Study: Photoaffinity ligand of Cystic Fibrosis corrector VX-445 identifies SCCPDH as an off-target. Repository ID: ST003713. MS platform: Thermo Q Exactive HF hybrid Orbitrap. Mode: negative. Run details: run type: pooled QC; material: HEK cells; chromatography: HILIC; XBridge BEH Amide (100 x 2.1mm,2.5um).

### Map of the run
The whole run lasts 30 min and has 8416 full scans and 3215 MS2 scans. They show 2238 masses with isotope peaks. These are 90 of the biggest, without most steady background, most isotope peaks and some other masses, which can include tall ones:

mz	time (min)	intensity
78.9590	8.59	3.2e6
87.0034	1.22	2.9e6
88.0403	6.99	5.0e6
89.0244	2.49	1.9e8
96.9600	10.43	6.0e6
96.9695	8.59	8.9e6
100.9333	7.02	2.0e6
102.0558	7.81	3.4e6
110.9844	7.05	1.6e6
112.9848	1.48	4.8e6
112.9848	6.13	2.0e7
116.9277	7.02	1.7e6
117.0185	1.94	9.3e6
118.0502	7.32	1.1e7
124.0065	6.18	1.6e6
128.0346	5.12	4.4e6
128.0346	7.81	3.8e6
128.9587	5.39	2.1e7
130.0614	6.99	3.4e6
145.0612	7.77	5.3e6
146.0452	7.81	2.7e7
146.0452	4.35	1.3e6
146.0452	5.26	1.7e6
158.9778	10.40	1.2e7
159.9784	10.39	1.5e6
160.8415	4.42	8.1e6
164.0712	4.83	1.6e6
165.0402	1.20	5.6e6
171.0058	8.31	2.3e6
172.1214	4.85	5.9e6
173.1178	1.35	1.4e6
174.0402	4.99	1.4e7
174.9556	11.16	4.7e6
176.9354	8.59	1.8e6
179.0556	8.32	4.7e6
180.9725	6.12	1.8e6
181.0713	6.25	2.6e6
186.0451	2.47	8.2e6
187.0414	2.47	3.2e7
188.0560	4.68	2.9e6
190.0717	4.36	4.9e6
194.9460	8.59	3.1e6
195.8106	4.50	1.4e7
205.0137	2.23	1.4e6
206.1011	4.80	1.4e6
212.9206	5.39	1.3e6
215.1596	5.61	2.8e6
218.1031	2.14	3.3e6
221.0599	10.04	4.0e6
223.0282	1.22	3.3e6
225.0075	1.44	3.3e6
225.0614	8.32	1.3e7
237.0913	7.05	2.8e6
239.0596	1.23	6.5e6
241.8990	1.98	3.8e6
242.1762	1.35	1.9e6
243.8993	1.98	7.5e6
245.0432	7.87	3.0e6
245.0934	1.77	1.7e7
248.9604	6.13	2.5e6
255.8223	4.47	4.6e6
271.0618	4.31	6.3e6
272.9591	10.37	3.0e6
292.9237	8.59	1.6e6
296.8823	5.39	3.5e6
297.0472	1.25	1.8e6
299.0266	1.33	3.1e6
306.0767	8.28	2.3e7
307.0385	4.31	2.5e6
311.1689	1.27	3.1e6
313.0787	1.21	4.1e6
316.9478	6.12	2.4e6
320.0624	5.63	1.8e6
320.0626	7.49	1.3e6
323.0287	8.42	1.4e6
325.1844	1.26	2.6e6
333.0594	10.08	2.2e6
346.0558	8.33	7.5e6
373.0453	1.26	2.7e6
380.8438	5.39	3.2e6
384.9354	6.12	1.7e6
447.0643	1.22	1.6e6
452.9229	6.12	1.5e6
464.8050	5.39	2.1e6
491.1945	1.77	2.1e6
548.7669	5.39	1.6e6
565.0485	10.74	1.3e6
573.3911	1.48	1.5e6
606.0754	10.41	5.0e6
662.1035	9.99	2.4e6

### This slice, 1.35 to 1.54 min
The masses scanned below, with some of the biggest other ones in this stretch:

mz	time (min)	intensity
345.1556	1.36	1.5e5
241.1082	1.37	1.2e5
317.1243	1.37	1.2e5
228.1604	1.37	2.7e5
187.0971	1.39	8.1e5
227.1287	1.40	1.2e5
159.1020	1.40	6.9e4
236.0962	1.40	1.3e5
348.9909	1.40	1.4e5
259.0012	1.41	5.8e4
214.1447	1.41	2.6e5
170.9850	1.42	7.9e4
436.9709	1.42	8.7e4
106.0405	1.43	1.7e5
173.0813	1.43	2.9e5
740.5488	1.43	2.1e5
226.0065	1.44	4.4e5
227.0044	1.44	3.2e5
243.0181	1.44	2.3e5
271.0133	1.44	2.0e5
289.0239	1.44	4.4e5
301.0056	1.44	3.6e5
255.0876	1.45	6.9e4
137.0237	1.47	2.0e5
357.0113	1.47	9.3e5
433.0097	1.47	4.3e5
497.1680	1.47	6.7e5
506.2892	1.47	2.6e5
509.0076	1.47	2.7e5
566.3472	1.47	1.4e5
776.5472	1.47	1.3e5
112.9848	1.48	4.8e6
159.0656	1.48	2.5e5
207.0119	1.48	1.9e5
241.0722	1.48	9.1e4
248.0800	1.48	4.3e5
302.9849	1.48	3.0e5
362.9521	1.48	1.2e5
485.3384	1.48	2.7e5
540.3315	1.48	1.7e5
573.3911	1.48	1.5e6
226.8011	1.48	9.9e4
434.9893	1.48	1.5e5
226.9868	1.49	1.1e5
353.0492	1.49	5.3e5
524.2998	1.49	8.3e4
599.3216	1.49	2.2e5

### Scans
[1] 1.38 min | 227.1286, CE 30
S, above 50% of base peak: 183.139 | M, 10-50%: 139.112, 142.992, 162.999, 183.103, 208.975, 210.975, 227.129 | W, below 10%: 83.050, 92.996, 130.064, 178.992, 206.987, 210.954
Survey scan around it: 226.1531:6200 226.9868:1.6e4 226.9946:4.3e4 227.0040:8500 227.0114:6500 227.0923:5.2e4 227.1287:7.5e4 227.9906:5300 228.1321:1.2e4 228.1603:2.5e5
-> C12H19O4-; most likely C12H20O4 as [M-H]-. No structure assigned. (p = 0.99).
Fragment ions:
- 139.112 = C9H15O-
- 183.103 = C10H15O3-
- 183.139 = C11H19O2-
- 227.129 = precursor
Structure candidates for C12H20O4 [M-H]-, most likely first:
- 0.05 5-Heptyltetrahydro-2-oxo-3-furancarboxylic acid, CCCCCCCC1CC(C(=O)O)C(=O)O1
- 0.05 CCCCCCC1C(=O)OC(C)C1C(=O)O (in silico)
- 0.90 other

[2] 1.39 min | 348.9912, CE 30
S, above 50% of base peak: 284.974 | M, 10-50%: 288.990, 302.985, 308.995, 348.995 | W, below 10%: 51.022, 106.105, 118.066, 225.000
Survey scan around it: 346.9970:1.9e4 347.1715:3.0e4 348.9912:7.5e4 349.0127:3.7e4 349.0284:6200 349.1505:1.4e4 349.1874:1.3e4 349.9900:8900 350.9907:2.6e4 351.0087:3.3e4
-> Losses from the precursor: CH2O2 to 302.985, CH2O2 + H2O to 284.974.

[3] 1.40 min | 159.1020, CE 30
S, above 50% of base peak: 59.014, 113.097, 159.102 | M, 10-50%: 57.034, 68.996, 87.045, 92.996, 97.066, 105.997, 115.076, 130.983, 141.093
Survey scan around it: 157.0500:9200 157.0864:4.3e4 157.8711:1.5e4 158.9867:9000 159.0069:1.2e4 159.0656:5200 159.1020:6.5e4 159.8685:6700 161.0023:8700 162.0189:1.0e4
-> The ion is C8H15O3-. (p = 0.99).
Fragment ions:
- 57.034 = C3H5O-
- 59.014 = C2H3O2-
- 87.045 = C4H7O2-
- 97.066 = C6H9O-
- 113.097 = C7H13O-
- 115.076 = C6H11O2-
- 141.093 = C8H13O2-
- 159.102 = precursor

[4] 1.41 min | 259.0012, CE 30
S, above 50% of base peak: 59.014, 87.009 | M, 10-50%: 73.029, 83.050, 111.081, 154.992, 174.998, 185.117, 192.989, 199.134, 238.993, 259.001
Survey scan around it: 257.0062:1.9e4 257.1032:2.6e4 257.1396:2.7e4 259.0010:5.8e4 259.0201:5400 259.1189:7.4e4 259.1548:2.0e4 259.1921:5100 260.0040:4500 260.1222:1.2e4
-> No confident match or formula. The spectrum may be mixed.

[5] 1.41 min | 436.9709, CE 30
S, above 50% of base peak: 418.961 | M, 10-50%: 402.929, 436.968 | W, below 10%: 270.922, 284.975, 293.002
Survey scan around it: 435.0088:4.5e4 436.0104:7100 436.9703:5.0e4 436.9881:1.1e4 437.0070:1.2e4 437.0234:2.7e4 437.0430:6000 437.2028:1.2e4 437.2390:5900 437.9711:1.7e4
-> Likely inorganic or metal-containing ion. (p = 0.80) The spectrum may be mixed.

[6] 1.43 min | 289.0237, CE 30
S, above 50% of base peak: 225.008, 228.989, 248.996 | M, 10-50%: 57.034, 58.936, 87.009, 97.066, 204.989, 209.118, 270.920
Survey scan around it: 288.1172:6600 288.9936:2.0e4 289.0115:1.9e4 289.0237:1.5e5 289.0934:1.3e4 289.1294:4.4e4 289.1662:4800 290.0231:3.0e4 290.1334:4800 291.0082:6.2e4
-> Losses from the precursor: CH2O2 + H2O to 225.008.

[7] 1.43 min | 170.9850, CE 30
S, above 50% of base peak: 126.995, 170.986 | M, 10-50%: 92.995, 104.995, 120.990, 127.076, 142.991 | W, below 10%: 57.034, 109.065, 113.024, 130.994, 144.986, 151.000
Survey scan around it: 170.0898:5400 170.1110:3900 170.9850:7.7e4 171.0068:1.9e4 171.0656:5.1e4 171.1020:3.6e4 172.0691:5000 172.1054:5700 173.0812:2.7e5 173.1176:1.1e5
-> Ion formula probably C7H4ClO3-. (p = 0.76) The spectrum may be mixed.
Fragment ions:
- 126.995 = C6H4ClO-
- 142.991 = C6H4ClO2-
- 170.986 = precursor
Structure candidates for C7H5ClO3 [M-H]-, most likely first:
- 0.36 5-chlorosalicylic acid, O=C(O)c1cc(Cl)ccc1O
- 0.16 Meta-Chloroperoxybenzoic acid, O=C(OO)c1cccc(Cl)c1
- 0.48 other

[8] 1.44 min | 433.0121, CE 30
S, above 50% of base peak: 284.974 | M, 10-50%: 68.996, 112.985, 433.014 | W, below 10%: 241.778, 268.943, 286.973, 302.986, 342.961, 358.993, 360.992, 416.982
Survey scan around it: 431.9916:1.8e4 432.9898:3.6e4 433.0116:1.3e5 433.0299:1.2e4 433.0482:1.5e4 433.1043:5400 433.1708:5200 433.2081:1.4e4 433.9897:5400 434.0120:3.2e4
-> Likely inorganic or metal-containing ion. (p = 0.80)

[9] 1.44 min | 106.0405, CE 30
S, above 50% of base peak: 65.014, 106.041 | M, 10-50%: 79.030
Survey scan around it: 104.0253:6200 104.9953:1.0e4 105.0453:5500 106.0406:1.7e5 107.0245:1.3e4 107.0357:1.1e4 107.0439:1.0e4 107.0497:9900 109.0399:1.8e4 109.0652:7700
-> C5H4N3-; most likely C5H5N3 as [M-H]-. No structure assigned. This scan alone may not settle the call. (p = 0.82).
Fragment ions:
- 65.014 = C3HN2-
- 79.030 = C4H3N2-
- 106.041 = precursor
Structure candidates for C5H5N3 [M-H]-, most likely first:
- 0.11 5H-imidazo[1,2-b]pyrazole, c1cn2[nH]ccc2n1
- 0.03 5-methyl-1H-pyrazole-3-carbonitrile, Cc1cc(C#N)n[nH]1
- 0.86 other

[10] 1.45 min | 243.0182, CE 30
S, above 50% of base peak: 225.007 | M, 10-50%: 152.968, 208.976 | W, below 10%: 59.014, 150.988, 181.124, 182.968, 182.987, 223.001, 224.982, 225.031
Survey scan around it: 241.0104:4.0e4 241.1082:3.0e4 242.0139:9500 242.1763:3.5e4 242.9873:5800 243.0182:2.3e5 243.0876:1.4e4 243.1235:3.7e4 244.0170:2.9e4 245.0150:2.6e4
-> Losses from the precursor: H2O to 225.007. Ranked ion formulas (unconfirmed): C6H11O8S-, score 0.74; C9H8ClN2O4-, score 0.14; C7H7N4O4S-, score 0.11. Top candidate: [M-H]- of C6H12O8S. Under C6H11O8S-: assigned product ions: 225.007 C6H9O7S-, 208.976 C5H5O7S-.

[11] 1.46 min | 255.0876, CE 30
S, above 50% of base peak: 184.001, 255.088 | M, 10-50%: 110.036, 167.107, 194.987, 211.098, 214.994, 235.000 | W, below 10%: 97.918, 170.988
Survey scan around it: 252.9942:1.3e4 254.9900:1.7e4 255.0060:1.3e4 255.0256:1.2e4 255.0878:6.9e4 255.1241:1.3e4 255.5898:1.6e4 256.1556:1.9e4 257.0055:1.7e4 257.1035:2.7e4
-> C12H15O6-; most likely C12H16O6 as [M-H]-. No structure assigned. (p = 0.81) The spectrum may be mixed.
Fragment ions:
- 167.107 = C10H15O2-
- 211.098 = C11H15O4-
- 255.088 = precursor
Structure candidates for C12H16O6 [M-H]-, most likely first:
- 0.21 Viridicatic acid, CCCCCC(=O)C1=C(O)C(CC(=O)O)OC1=O
- 0.05 Threo-Telfairic acid, CCC(=CC=CC(C(=O)O)C(C)C(=O)O)C(=O)O
- 0.74 other

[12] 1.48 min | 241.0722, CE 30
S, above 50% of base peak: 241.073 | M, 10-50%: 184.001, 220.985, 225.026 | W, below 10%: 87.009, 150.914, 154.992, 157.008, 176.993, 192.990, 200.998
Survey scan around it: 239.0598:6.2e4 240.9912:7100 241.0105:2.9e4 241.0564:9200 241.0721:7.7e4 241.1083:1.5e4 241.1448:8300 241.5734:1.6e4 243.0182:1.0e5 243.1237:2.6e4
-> Ranked ion formulas (unconfirmed): C11H13O6-, score 0.27. The spectrum may be mixed.

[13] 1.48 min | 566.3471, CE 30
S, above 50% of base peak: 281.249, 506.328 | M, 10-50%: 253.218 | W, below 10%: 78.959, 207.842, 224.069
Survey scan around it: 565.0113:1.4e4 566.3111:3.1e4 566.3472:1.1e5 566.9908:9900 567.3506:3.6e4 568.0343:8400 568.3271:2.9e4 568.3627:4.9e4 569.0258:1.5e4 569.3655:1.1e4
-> lysophosphatidylcholine; LPC 18:1; C26H52NO7P; [M+HCOO]-. The chain is known only by its carbons and double bonds.
Fragment ions:
- 224.069 = C7H15NO5P-
- 253.218 = C16H29O2-
- 281.249 = C18H33O2-

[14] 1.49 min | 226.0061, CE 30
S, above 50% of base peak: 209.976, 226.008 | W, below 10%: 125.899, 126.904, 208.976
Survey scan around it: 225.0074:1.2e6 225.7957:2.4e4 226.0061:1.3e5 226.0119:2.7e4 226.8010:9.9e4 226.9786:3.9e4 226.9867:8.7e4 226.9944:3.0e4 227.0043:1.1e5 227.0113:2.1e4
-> Likely inorganic or metal-containing ion. (p = 0.80)

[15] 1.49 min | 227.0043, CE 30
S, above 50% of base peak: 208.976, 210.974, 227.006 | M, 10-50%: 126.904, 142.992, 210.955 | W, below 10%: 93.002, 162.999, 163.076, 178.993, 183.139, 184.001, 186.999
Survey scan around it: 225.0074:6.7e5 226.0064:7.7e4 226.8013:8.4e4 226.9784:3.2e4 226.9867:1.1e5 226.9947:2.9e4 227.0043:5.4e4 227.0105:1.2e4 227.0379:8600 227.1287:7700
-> Likely inorganic or metal-containing ion. (p = 0.80) The spectrum may be mixed.

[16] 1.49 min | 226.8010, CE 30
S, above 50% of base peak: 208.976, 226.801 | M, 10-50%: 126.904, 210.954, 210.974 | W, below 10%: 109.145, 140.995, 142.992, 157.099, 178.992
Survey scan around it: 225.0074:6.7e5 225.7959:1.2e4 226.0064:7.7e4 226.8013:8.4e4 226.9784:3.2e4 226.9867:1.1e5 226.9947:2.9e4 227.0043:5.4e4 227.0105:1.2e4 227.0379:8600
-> Likely inorganic or metal-containing ion. (p = 0.80) The spectrum may be mixed.

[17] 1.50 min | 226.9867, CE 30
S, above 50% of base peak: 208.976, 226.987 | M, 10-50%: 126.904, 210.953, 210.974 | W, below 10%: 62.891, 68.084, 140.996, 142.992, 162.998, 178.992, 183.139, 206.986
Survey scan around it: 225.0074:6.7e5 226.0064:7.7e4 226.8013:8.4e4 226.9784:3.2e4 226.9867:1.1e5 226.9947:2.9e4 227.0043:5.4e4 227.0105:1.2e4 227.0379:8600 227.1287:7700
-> Likely inorganic or metal-containing ion. (p = 0.80) The spectrum may be mixed.

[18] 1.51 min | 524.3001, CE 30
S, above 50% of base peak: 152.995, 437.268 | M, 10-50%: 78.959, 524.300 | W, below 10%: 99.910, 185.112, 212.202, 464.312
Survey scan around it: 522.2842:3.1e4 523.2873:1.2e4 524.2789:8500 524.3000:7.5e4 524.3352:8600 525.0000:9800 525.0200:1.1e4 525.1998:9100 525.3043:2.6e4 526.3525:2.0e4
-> The ion is C24H47NO9P-. (p = 1.00). Class: Glycerophospholipids.
Fragment ions:
- 78.959 = O3P-
- 152.995 = C3H6O5P-
- 437.268 = C21H42O7P-
- 524.300 = precursor

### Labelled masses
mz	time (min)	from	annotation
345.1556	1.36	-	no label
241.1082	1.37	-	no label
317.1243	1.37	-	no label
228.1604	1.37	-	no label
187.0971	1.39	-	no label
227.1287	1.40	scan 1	probably C12H20O4 [M-H]-
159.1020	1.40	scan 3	C8H15O3-
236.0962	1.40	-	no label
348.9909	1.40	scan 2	no label
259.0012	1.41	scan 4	no label
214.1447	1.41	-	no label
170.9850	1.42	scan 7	tentatively C7H4ClO3- (the spectrum may be mixed)
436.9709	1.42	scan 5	probably an inorganic or metal-containing ion
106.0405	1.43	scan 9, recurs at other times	probably C5H5N3 [M-H]- (perhaps background, or a peak's tail)
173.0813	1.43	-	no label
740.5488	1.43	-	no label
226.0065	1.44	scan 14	probably an inorganic or metal-containing ion
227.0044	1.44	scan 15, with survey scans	probably an isotope peak of 225.0075
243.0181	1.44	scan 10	no label
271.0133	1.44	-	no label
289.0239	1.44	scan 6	no label
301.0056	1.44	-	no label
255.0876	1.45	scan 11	probably C12H16O6 [M-H]- (the spectrum may be mixed)
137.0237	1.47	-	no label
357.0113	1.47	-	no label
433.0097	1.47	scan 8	probably an inorganic or metal-containing ion
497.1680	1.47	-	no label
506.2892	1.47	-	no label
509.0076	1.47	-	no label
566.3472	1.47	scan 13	LPC 18:1, C26H52NO7P [M+HCOO]-
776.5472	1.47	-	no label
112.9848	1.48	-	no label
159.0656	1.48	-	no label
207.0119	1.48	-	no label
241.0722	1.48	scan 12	no label
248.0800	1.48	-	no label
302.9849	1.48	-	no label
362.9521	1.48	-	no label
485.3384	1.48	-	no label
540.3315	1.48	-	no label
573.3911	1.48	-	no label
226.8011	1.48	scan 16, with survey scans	probably an isotope peak of 224.8033
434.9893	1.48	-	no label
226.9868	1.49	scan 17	probably an inorganic or metal-containing ion
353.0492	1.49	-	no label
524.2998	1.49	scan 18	C24H47NO9P-
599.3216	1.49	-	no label